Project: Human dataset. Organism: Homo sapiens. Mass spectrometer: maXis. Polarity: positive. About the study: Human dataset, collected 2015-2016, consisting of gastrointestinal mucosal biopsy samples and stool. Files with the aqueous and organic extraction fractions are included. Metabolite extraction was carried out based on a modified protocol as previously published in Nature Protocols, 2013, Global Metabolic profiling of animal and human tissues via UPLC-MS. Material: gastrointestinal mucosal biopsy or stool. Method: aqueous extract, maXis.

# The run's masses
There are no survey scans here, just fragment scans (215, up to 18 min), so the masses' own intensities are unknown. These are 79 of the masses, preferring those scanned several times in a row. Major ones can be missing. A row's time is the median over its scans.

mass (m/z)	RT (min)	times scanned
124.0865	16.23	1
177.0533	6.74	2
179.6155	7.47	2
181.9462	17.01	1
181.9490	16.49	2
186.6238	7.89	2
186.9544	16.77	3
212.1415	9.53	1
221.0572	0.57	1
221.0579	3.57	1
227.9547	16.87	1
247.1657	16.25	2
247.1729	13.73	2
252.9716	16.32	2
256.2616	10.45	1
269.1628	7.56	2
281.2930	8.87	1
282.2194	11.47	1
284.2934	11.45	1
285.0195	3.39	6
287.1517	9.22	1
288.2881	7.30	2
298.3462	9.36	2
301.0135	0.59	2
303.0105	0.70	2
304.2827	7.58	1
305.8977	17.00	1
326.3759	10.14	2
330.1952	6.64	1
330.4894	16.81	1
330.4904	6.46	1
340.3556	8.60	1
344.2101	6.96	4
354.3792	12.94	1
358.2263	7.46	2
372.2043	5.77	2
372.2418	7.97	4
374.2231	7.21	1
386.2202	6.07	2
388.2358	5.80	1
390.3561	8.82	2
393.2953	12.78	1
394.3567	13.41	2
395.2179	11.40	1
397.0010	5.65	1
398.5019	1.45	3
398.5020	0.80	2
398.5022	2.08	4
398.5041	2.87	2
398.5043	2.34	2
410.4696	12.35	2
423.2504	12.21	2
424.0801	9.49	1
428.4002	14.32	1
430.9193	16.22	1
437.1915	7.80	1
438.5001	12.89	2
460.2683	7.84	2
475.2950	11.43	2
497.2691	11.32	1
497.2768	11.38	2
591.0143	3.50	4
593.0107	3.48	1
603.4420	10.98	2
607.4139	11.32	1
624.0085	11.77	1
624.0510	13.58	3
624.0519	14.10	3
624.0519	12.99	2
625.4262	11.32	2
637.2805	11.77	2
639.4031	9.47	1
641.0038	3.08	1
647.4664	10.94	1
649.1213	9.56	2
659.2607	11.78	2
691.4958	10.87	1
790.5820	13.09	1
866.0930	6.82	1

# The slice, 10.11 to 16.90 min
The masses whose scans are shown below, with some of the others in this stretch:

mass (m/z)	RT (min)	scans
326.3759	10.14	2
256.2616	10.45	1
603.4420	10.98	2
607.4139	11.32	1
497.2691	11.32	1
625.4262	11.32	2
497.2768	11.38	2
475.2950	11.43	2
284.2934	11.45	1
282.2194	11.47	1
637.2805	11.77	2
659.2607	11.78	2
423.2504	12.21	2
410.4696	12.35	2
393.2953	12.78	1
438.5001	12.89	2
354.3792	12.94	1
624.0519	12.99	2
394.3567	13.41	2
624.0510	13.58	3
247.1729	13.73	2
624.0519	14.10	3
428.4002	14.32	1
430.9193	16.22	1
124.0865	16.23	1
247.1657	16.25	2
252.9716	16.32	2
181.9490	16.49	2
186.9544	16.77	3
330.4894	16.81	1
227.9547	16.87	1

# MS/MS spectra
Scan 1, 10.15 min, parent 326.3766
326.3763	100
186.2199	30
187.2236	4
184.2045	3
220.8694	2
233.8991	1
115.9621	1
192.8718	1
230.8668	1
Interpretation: Tentatively Didecyl-dimethylammonium, CCCCCCCCCC[N+](C)(C)CCCCCCCCCC or a related isomer (C22H48N, [M]+). Confidence 0.54. Likely class: Organonitrogen compounds. This scan alone may not settle the call.
Peak formulas, by exact mass:
184.2045: C12H26N+
186.2199: C12H28N+
326.3763: C22H48N+ precursor

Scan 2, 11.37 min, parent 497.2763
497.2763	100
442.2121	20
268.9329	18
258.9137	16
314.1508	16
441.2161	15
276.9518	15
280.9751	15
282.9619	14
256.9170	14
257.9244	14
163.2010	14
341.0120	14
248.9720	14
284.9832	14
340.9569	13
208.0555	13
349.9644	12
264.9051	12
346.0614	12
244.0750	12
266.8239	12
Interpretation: Best ion formula, uncertain: C28H43NaO4P+. Another ion of the same compound would help confirm this. Much of the strong signal is not assigned to this ion.

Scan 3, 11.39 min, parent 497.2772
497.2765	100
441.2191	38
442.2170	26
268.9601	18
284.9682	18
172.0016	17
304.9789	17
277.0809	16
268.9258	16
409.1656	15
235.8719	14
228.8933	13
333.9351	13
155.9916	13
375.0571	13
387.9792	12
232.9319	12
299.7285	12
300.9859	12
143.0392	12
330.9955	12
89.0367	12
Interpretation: Composition C28H43NaO4P+; not identified further. Another ion of the same compound would help confirm this. Much of the strong signal is not assigned to this ion.

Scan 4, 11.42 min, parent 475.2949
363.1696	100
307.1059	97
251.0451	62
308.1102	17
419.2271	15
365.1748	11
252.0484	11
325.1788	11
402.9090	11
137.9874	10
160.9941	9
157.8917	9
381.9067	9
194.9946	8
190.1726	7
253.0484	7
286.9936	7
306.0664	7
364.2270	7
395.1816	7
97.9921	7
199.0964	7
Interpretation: [M+H]+ of C28H43O4P; best candidate, uncertain: bis(2,4-ditert-butylphenyl) hydrogen phosphate, CC(C)(C)c1ccc(OP(=O)(O)Oc2ccc(C(C)(C)C)cc2C(C)(C)C)c(C(C)(C)C)c1. Confidence 0.65. Likely class: Organic phosphoric acids and derivatives. This scan alone may not settle the call.
Peak formulas, by exact mass:
251.0451: C12H12O4P+
307.1059: C16H20O4P+
363.1696: C20H28O4P+
Structure candidates for C28H43O4P [M+H]+, most likely first:
bis(2,4-ditert-butylphenyl) hydrogen phosphate, CC(C)(C)c1ccc(OP(=O)(O)Oc2ccc(C(C)(C)C)cc2C(C)(C)C)c(C(C)(C)C)c1: 0.65
other: 0.35

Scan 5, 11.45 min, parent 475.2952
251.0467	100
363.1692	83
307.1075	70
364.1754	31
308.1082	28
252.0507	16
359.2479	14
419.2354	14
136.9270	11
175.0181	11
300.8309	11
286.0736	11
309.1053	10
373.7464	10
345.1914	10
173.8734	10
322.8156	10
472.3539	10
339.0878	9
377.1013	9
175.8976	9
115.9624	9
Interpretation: Best ion formula, uncertain: C28H44O4P+. Confidence 0.59.
Peak formulas, by exact mass:
307.1075: C16H20O4P+
363.1692: C20H28O4P+
419.2354: C24H36O4P+ (loss of C4H8)
Structure candidates for C28H43O4P [M+H]+, most likely first:
CC(C)(C)CC(C)(C)c1ccc(OP(=O)(O)Oc2ccc(C(C)(C)CC(C)(C)C)cc2)cc1: 0.21
bis(4-tert-butylphenyl) 2-ethylhexyl phosphate, CCCCC(CC)COP(=O)(Oc1ccc(C(C)(C)C)cc1)Oc1ccc(C(C)(C)C)cc1: 0.18
bis(2,4-ditert-butylphenyl) hydrogen phosphate, CC(C)(C)c1ccc(OP(=O)(O)Oc2ccc(C(C)(C)C)cc2C(C)(C)C)c(C(C)(C)C)c1: 0.05
bis(4-octylphenyl) hydrogen phosphate, CCCCCCCCc1ccc(OP(=O)(O)Oc2ccc(CCCCCCCC)cc2)cc1: 0.05
other: 0.51

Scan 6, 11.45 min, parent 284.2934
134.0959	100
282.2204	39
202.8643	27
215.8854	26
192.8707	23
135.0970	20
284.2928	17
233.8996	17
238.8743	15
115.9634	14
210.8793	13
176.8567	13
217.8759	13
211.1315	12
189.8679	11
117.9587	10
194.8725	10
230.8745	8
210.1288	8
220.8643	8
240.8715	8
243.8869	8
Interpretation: Best ion formula, uncertain: C18H38NO+. Much of the strong signal is not assigned to this ion.

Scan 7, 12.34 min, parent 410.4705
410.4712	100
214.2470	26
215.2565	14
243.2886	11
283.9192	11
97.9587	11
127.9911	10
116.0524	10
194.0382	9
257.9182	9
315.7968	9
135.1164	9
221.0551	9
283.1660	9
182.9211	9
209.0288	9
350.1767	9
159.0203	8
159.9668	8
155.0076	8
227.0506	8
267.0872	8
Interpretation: Best ion formula, uncertain: C28H60N+. This scan alone may not settle the call.

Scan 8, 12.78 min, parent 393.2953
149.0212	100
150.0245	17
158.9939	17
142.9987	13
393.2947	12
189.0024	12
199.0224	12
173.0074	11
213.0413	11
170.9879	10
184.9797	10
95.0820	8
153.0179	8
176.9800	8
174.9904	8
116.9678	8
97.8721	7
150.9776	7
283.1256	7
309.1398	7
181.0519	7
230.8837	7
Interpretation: Best ion formula, uncertain: C22H42NaO4+. This scan alone may not settle the call.

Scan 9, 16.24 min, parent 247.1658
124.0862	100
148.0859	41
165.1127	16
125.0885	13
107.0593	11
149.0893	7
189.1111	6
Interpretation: Best ion formula, uncertain: C12H19N6+. Confidence 0.74.
Peak formulas, by exact mass:
107.0593: C6H7N2+
124.0862: C6H10N3+
148.0859: C8H10N3+ (loss of C4H9N3)
165.1127: C8H13N4+ (loss of C4H6N2)

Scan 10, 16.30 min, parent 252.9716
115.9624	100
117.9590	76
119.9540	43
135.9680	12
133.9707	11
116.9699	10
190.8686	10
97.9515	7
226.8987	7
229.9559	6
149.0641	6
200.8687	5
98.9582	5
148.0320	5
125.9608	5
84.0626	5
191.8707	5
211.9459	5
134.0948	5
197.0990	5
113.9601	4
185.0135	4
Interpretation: Reads as inorganic or metal-containing ion. Confidence 0.80.

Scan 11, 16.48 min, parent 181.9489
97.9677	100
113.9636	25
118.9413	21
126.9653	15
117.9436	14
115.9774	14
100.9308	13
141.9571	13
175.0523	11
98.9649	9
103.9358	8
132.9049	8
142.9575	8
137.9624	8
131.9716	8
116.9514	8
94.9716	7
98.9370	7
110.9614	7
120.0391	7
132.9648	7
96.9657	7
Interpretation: Reads as inorganic or metal-containing ion. Confidence 0.80.

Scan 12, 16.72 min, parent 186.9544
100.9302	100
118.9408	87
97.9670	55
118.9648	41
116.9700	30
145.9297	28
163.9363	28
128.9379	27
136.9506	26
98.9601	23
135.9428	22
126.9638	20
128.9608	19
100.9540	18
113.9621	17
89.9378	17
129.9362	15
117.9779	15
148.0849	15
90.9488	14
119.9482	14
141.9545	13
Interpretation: Reads as inorganic or metal-containing ion. This scan alone may not settle the call. Confidence 0.78.

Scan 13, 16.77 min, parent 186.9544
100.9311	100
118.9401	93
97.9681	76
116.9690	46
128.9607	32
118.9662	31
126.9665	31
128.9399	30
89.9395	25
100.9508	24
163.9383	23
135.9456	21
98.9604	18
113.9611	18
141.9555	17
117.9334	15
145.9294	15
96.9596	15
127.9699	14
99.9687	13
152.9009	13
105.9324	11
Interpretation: Reads as inorganic or metal-containing ion. Confidence 0.80.

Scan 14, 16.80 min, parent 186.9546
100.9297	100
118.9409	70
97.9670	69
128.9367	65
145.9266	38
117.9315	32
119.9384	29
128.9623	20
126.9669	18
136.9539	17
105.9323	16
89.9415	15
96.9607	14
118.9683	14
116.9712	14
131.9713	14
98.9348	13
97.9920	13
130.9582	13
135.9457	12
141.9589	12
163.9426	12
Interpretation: Reads as inorganic or metal-containing ion. Confidence 0.80.

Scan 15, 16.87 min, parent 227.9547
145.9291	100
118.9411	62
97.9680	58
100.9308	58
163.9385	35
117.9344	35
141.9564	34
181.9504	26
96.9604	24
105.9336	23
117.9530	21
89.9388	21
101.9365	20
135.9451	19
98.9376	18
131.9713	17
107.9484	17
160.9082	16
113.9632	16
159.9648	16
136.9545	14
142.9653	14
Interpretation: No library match. No formula scored well. Precursor loses CH2O2 to 181.9504, CH2O2 + H2O to 163.9385.

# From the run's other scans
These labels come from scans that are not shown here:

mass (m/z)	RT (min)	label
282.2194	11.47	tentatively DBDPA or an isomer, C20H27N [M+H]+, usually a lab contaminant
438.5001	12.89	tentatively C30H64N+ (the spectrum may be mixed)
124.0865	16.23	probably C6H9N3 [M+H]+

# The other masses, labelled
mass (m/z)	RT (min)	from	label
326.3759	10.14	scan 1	tentatively Didecyl-dimethylammonium or an isomer, C22H48N [M]+, usually a lab contaminant
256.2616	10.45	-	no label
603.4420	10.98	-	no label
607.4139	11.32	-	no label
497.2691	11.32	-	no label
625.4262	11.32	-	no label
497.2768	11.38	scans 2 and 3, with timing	probably [M+Na]+ of the molecule that gives 475.2950 (C28H43O4P), usually a lab contaminant
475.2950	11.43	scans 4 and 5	tentatively bis(2,4-ditert-butylphenyl) hydrogen phosphate, C28H43O4P [M+H]+, usually a lab contaminant
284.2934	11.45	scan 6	tentatively C18H38NO+ (the spectrum may be mixed)
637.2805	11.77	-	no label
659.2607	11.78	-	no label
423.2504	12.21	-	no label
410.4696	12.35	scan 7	tentatively C28H60N+
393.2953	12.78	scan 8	tentatively C22H42NaO4+
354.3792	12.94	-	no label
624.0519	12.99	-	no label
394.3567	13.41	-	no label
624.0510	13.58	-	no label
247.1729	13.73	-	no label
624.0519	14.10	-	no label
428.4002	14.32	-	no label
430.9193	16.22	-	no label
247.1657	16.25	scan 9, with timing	probably [2M+H]+ of the molecule that gives 124.0865 (C6H9N3)
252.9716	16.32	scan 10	probably an inorganic or metal-containing ion
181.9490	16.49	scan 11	probably an inorganic or metal-containing ion
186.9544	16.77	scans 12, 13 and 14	probably an inorganic or metal-containing ion
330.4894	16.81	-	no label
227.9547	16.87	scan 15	no label

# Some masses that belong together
- At 11.43 min, 2 masses probably come from one molecule, tentatively bis(2,4-ditert-butylphenyl) hydrogen phosphate (C28H43O4P), usually a lab contaminant: 475.2950 [M+H]+ and 497.2768 [M+Na]+.
- At 16.23 min, 2 masses probably come from one molecule, C6H9N3: 124.0865 [M+H]+ and 247.1657 [2M+H]+.